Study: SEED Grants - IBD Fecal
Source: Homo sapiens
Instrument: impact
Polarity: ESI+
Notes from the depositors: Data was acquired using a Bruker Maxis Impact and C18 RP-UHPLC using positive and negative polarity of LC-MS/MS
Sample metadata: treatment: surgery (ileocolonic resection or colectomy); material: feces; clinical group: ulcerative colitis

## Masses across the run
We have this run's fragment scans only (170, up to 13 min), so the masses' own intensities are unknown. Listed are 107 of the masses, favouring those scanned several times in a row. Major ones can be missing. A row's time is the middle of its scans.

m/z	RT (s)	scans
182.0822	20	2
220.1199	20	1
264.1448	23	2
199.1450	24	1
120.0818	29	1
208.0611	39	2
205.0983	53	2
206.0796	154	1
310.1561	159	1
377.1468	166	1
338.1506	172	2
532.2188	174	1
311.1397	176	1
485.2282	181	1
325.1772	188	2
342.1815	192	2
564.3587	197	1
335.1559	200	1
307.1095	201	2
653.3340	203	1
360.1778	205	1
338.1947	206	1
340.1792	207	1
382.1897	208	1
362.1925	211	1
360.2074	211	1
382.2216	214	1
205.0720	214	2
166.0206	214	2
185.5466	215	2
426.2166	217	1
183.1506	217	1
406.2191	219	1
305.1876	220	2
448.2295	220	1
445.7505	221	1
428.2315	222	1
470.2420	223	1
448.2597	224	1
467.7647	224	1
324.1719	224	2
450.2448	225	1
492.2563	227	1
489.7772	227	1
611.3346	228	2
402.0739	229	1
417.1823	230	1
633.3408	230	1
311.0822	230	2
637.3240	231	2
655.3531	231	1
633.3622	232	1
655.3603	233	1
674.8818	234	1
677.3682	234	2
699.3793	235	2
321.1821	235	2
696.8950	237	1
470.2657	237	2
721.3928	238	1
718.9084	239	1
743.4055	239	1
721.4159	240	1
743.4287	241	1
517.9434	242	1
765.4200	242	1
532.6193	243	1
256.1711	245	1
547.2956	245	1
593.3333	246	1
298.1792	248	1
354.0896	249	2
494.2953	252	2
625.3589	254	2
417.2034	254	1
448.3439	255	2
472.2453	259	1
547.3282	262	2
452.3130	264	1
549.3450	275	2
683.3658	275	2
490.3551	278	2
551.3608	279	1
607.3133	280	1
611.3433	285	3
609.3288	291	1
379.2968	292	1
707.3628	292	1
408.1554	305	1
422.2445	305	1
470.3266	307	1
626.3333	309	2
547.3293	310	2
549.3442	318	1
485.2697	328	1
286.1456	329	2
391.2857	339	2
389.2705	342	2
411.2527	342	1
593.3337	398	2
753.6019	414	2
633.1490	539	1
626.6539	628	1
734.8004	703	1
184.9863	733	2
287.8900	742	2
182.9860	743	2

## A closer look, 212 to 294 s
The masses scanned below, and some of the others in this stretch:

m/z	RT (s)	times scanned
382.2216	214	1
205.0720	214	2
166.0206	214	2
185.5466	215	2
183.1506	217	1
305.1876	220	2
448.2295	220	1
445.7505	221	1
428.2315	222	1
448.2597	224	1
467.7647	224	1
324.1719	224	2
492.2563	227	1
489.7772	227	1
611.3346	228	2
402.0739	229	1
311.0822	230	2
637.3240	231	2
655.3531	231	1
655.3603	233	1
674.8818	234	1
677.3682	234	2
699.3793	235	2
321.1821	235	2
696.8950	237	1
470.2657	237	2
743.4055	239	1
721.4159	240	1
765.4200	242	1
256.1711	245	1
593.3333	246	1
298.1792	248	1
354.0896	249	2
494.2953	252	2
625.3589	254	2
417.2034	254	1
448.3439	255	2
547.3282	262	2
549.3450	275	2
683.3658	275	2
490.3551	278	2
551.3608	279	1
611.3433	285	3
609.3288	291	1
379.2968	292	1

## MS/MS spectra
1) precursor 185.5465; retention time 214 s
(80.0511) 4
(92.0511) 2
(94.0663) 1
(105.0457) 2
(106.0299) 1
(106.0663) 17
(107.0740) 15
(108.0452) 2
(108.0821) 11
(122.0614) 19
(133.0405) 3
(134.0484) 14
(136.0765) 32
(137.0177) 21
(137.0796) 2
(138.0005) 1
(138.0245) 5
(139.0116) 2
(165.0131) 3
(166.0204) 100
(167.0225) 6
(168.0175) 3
No confident formula. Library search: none.

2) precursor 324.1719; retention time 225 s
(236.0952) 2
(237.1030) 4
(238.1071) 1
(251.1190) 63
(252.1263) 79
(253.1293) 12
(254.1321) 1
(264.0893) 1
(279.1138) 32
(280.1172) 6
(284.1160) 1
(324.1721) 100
Tentatively COc1ccc(-c2nc3ccc(C)cn3c2CC(=O)N(C)C)cc1 or a related isomer (C19H21N3O2, [M+H]+). (p = 0.52). Class: Azoles.
Fragment ions: m/z 237.1030 C15H13N2O+ (C4H9NO lost); m/z 251.1190 C16H15N2O+ (C3H7NO lost); m/z 279.1138 C17H15N2O2+ (C2H7N lost); m/z 324.1721 precursor
Possible structures for C19H21N3O2 [M+H]+ (probability): COc1ccc(-c2nc3ccc(C)cn3c2CC(=O)N(C)C)cc1 0.13; Cc1ccc(-c2[nH]c3cc(=O)c(C)cn3c2CC(=O)N(C)C)cc1 0.06; Cc1ccc(-c2nc3c(O)cc(C)cn3c2CC(=O)N(C)C)cc1 0.05; not listed 0.76

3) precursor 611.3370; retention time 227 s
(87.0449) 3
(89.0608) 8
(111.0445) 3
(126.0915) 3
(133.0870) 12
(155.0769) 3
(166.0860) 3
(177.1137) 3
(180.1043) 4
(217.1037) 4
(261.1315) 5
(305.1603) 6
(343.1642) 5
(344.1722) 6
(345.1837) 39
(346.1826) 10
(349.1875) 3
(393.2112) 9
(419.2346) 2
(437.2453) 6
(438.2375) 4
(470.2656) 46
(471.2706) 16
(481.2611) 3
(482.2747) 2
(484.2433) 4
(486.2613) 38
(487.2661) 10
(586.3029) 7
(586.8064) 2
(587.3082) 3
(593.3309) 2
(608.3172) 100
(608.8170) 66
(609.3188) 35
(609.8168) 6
Tentative composition C33H45N4O7+. The selected precursor is its M+2 isotope peak.

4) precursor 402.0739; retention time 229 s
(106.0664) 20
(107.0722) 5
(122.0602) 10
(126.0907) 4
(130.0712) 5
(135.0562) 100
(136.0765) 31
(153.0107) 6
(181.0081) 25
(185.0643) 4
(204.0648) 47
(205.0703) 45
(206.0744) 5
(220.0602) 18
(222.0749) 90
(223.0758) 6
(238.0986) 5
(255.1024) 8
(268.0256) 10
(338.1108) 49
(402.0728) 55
Likely Cc1c(OCC(F)(F)F)ccnc1CS(=O)(=O)c1nc2ccc(O)cc2[nH]1 (C16H14F3N3O4S, [M+H]+). (p = 0.71).
Fragment ions: m/z 122.0602 C7H8NO+; m/z 255.1024 C14H14F3O+ (C2HN3O3S lost); m/z 338.1108 C16H15F3N3O2+ (O2S lost); m/z 402.0728 precursor
Possible structures for C16H14F3N3O4S [M+H]+ (probability): Cc1c(OCC(F)(F)F)ccnc1CS(=O)(=O)c1nc2ccc(O)cc2[nH]1 0.71; Cc1c(OCC(F)(F)F)cc[n+]([O-])c1CS(=O)(=O)c1nc2ccccc2[nH]1 0.04; not listed 0.25

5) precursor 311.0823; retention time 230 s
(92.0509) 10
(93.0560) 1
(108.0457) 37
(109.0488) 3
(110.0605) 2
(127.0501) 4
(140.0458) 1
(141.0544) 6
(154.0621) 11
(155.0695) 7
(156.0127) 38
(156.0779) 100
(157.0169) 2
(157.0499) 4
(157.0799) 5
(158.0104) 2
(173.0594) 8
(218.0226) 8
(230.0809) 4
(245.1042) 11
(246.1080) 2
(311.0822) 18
Likely Sulfadimethoxine, COc1cc(NS(=O)(=O)c2ccc(N)cc2)nc(OC)n1 (C12H14N4O4S, [M+H]+). (p = 0.79).
Fragment ions: m/z 92.0509 C6H6N+; m/z 108.0457 C6H6NO+; m/z 154.0621 C6H8N3O2+ (C6H7NO2S lost); m/z 156.0127 C6H6NO2S+ (C6H9N3O2 lost); m/z 156.0779 C6H10N3O2+ (C6H5NO2S lost); m/z 245.1042 C12H13N4O2+ (H2O2S lost); m/z 311.0822 precursor
Possible structures for C12H14N4O4S [M+H]+ (probability): Sulfadimethoxine, COc1cc(NS(=O)(=O)c2ccc(N)cc2)nc(OC)n1 0.79; sulphamoprine, COc1cc(OC)nc(NS(=O)(=O)c2ccc(N)cc2)n1 0.09; Sulfadoxine, COc1ncnc(NS(=O)(=O)c2ccc(N)cc2)c1OC 0.05; not listed 0.07

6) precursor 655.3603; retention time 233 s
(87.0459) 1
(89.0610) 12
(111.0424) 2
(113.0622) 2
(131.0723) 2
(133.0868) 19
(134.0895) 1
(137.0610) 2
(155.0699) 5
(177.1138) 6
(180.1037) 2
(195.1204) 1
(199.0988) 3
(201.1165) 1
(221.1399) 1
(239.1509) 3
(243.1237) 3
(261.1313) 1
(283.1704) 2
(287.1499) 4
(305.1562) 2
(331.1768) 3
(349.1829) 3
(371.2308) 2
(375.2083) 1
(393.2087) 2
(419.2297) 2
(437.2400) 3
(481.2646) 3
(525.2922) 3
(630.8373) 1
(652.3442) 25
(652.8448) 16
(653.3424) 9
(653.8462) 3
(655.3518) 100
Fragments with one fitting formula: 89.0610 C4H9O2+, 87.0459 C4H7O2+. Often a marker: 89.0610 (polyethylene glycol unit); isomers are possible. No confident formula. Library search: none.

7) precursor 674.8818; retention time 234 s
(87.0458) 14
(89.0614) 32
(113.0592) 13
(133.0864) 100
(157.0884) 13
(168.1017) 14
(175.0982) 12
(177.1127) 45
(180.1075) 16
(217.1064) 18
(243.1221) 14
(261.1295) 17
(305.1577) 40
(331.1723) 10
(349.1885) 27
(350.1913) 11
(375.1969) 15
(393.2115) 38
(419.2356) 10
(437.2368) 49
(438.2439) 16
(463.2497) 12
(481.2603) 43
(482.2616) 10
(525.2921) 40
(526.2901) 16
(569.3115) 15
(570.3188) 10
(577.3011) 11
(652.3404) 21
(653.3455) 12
Fragments with one fitting formula: 89.0614 C4H9O2+, 87.0458 C4H7O2+. Often a marker: 89.0614 (polyethylene glycol unit); isomers are possible. No confident formula. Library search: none.

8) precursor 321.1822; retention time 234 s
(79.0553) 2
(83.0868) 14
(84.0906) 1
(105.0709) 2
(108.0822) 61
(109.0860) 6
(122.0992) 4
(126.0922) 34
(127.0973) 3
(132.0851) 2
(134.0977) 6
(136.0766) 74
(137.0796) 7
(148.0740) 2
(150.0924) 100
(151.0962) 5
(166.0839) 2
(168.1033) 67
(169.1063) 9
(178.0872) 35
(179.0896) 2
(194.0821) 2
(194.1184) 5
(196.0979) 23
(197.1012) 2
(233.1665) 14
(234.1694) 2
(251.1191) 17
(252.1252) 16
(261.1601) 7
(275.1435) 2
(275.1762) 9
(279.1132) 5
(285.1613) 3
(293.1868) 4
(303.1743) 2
Likely formula C17H24N2O4 ([M+H]+, ion C17H25N2O4+). (p = 0.90).
Fragment ions: m/z 83.0868 C6H11+; m/z 108.0822 C7H10N+; m/z 126.0922 C7H12NO+ (C10H13NO3 lost); m/z 134.0977 C9H12N+ (C8H13NO4 lost); m/z 136.0766 C8H10NO+ (C9H15NO3 lost); m/z 150.0924 C9H12NO+ (C8H13NO3 lost); m/z 168.1033 C9H14NO2+ (C8H11NO2 lost); m/z 178.0872 C10H12NO2+ (C7H13NO2 lost); m/z 194.1184 C11H16NO2+ (C6H9NO2 lost); m/z 196.0979 C10H14NO3+ (C7H11NO lost); m/z 233.1665 C14H21N2O+ (C3H4O3 lost); m/z 251.1191 C16H15N2O+; m/z 252.1252 C13H18NO4+ (C4H7N lost); m/z 261.1601 C15H21N2O2+ (C2H4O2 lost); m/z 275.1762 C16H23N2O2+ (CH2O2 lost)

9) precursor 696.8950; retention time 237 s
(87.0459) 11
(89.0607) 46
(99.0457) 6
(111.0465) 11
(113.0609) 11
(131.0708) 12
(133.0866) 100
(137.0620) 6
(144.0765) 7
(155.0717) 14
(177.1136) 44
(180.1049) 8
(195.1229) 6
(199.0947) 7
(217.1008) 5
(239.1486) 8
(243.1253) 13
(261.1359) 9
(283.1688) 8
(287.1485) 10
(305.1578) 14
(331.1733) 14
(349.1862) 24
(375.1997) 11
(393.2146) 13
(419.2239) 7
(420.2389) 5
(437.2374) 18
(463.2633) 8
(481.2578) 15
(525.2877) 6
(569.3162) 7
Fragments with one fitting formula: 144.0765 C5H10N3O2+, 99.0457 C5H7O2+, 89.0607 C4H9O2+, 87.0459 C4H7O2+. Often a marker: 89.0607 (polyethylene glycol unit); isomers are possible. No confident formula. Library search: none.

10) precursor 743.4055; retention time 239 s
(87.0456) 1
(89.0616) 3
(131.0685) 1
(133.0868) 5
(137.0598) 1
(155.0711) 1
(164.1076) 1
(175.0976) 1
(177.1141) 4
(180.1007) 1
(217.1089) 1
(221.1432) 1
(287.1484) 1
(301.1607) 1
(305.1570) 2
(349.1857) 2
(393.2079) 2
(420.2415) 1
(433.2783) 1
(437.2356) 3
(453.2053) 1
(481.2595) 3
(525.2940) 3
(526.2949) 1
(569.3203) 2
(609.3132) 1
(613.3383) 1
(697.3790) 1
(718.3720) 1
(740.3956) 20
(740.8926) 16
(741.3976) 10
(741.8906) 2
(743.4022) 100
Fragments with one fitting formula: 89.0616 C4H9O2+, 87.0456 C4H7O2+. Often a marker: 89.0616 (polyethylene glycol unit); isomers are possible. No confident formula. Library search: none.

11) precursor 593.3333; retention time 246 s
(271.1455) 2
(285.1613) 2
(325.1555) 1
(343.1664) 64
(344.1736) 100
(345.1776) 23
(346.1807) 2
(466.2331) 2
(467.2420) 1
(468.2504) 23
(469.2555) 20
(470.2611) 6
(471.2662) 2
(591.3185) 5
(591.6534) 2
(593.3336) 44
Likely formula C33H44N4O6 ([M+H]+, ion C33H45N4O6+). (p = 0.88).
Fragment ions: m/z 468.2504 C26H34N3O5+ (C7H11NO lost); m/z 469.2555 C30H33N2O3+; m/z 593.3336 precursor
Possible structures for C33H44N4O6 [M+H]+ (probability): CCC1=C(C)C(=O)NC1CC1=NC(=Cc2[nH]c(CC3NC(=O)C(CC)C3C)c(C)c2CCC(=O)O)C(CCC(=O)O)=C1C (in silico) 0.12; CCC=C(C)C(Cc1[nH]c(C=C2N=C(CC3NC(=O)C(C)=C3CC)C(C)=C2CCC(=O)O)c(CCC(=O)O)c1C)NC=O 0.04; not listed 0.84

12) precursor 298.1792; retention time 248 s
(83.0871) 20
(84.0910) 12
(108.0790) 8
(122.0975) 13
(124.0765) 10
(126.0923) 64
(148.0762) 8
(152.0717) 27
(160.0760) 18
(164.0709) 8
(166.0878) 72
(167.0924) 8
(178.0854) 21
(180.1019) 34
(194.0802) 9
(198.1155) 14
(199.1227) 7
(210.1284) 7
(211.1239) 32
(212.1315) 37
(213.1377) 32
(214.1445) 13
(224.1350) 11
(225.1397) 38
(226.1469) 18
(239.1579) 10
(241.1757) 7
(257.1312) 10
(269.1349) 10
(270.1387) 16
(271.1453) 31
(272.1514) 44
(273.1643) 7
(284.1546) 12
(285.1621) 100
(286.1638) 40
Fragments with one fitting formula: 122.0975 C8H12N+, 83.0871 C6H11+. No confident formula. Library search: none.

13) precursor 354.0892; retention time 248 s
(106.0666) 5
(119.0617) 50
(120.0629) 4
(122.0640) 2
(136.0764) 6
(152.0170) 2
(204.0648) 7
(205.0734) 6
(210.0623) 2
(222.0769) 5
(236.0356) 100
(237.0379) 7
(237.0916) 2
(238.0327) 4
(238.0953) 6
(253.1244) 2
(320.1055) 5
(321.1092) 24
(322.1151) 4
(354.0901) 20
Likely Cc1c(OCC(F)(F)F)ccnc1CSc1nc2ccccc2[nH]1 (C16H14F3N3OS, [M+H]+). (p = 0.82). Class: Benzimidazoles.
Fragment ions: m/z 136.0764 C8H10NO+; m/z 354.0901 precursor
Possible structures for C16H14F3N3OS [M+H]+ (probability): Cc1c(OCC(F)(F)F)ccnc1CSc1nc2ccccc2[nH]1 0.82; not listed 0.18

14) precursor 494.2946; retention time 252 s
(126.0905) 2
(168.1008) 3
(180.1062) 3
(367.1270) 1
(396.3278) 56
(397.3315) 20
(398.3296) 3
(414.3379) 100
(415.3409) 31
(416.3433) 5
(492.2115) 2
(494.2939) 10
Likely formula C27H43NO5S ([M+H]+, ion C27H44NO5S+). (p = 0.81).
Fragment ions: m/z 396.3278 C27H42NO+ (H2O4S lost); m/z 414.3379 C27H44NO2+ (SO3 lost); m/z 494.2939 precursor

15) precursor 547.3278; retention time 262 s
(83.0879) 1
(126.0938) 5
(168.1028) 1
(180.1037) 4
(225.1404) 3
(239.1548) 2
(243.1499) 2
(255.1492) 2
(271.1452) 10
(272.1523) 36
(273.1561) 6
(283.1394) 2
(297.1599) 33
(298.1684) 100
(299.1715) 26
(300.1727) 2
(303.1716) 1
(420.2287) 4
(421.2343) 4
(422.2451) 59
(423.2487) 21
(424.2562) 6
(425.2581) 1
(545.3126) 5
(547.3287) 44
Likely formula C32H42N4O4 ([M+H]+, ion C32H43N4O4+). A better scan would help confirm this. (p = 0.74).
Fragment ions: m/z 180.1037 C10H14NO2+; m/z 271.1452 C16H19N2O2+; m/z 422.2451 C25H32N3O3+ (C7H11NO lost); m/z 547.3287 precursor

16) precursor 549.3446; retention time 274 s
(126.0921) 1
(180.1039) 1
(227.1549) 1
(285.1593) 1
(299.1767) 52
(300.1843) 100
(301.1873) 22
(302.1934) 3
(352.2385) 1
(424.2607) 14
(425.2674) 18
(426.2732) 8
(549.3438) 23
Likely formula C32H44N4O4 ([M+H]+, ion C32H45N4O4+). A better scan would help confirm this. (p = 0.89).
Fragment ions: m/z 299.1767 C18H23N2O2+; m/z 424.2607 C25H34N3O3+ (C7H11NO lost); m/z 549.3438 precursor

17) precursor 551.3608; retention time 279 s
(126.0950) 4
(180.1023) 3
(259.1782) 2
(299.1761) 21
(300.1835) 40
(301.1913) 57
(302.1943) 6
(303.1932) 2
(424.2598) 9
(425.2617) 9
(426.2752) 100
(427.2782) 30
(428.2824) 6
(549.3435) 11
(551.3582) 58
Tentative composition C32H47N4O4+. (p = 0.50).
Fragment ions: m/z 299.1761 C18H23N2O2+; m/z 424.2598 C25H34N3O3+ (C7H13NO lost); m/z 425.2617 C29H33N2O+; m/z 426.2752 C25H36N3O3+ (C7H11NO lost); m/z 551.3582 precursor

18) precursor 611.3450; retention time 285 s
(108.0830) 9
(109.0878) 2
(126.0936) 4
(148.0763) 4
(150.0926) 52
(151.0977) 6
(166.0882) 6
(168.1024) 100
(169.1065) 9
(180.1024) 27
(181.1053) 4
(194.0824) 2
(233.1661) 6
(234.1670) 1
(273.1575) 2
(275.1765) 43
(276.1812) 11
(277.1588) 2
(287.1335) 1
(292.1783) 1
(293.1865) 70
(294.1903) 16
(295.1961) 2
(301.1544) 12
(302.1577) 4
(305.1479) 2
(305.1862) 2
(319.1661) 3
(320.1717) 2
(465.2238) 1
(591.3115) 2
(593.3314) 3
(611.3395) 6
Likely formula C33H46N4O7 ([M+H]+, ion C33H47N4O7+). (p = 0.84).
Fragment ions: m/z 150.0926 C9H12NO+; m/z 166.0882 C9H12NO2+; m/z 168.1024 C9H14NO2+; m/z 180.1024 C10H14NO2+; m/z 233.1661 C14H21N2O+; m/z 275.1765 C16H23N2O2+

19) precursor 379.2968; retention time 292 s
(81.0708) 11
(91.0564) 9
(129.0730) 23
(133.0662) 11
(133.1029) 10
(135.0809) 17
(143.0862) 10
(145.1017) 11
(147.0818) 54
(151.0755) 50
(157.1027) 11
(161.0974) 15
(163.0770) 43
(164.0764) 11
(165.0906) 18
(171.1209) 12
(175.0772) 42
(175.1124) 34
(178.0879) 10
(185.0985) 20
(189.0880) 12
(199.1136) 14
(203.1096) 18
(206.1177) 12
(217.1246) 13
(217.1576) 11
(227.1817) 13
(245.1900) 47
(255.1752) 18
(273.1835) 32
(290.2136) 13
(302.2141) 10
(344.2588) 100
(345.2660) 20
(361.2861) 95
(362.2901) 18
Likely formula C22H38N2O3 ([M+H]+, ion C22H39N2O3+). (p = 0.77).
Fragment ions: m/z 81.0708 C6H9+; m/z 133.0662 C9H9O+; m/z 133.1029 C10H13+; m/z 135.0809 C9H11O+; m/z 143.0862 C11H11+; m/z 145.1017 C11H13+; m/z 147.0818 C10H11O+; m/z 151.0755 C9H11O2+; m/z 157.1027 C12H13+; m/z 161.0974 C11H13O+; m/z 163.0770 C10H11O2+; m/z 175.0772 C11H11O2+; m/z 175.1124 C12H15O+; m/z 178.0879 C10H12NO2+; m/z 185.0985 C13H13O+; m/z 199.1136 C14H15O+; m/z 203.1096 C13H15O2+; m/z 206.1177 C12H16NO2+ (C10H23NO lost); m/z 217.1576 C10H21N2O3+ (C12H18 lost); m/z 245.1900 C17H25O+ (C5H14N2O2 lost); m/z 290.2136 C18H28NO2+ (C4H11NO lost); m/z 302.2141 C19H28NO2+; m/z 344.2588 C22H34NO2+ (H2O + NH3 lost); m/z 361.2861 C22H37N2O2+ (H2O lost)

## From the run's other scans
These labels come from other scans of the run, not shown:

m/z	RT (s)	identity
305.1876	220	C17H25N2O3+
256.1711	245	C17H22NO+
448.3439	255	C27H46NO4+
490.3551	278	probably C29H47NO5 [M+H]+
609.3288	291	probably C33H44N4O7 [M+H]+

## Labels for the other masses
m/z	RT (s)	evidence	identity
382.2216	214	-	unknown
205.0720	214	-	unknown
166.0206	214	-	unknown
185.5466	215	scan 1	unknown
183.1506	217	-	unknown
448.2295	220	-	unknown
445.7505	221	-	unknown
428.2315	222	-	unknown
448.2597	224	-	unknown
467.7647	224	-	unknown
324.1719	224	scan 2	tentatively COc1ccc(-c2nc3ccc(C)cn3c2CC(=O)N(C)C)cc1 or an isomer, C19H21N3O2 [M+H]+
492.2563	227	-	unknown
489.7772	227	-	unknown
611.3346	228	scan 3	perhaps an isotope peak of C33H45N4O7+
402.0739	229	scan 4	likely Cc1c(OCC(F)(F)F)ccnc1CS(=O)(=O)c1nc2ccc(O)cc2[nH]1, C16H14F3N3O4S [M+H]+
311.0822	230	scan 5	likely Sulfadimethoxine, C12H14N4O4S [M+H]+, often an added standard
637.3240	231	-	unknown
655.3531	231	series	likely an ethoxylated polymer, in a series with steps of C2H4O
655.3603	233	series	likely an ethoxylated polymer, in a series with steps of C2H4O
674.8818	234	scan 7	unknown
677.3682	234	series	likely an ethoxylated polymer, in a series with steps of C2H4O
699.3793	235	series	likely an ethoxylated polymer, in a series with steps of C2H4O
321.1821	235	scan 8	probably C17H24N2O4 [M+H]+
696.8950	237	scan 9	unknown
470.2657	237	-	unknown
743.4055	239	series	likely an ethoxylated polymer, in a series with steps of C2H4O
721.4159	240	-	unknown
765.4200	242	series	likely an ethoxylated polymer, in a series with steps of C2H4O
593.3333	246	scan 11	probably C33H44N4O6 [M+H]+
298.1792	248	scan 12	unknown
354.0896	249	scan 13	likely Cc1c(OCC(F)(F)F)ccnc1CSc1nc2ccccc2[nH]1, C16H14F3N3OS [M+H]+
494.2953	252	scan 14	probably C27H43NO5S [M+H]+
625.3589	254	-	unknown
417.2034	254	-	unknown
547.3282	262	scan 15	probably C32H42N4O4 [M+H]+
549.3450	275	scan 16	probably C32H44N4O4 [M+H]+
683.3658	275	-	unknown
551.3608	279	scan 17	tentatively C32H47N4O4+
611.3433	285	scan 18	probably C33H46N4O7 [M+H]+
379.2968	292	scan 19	probably C22H38N2O3 [M+H]+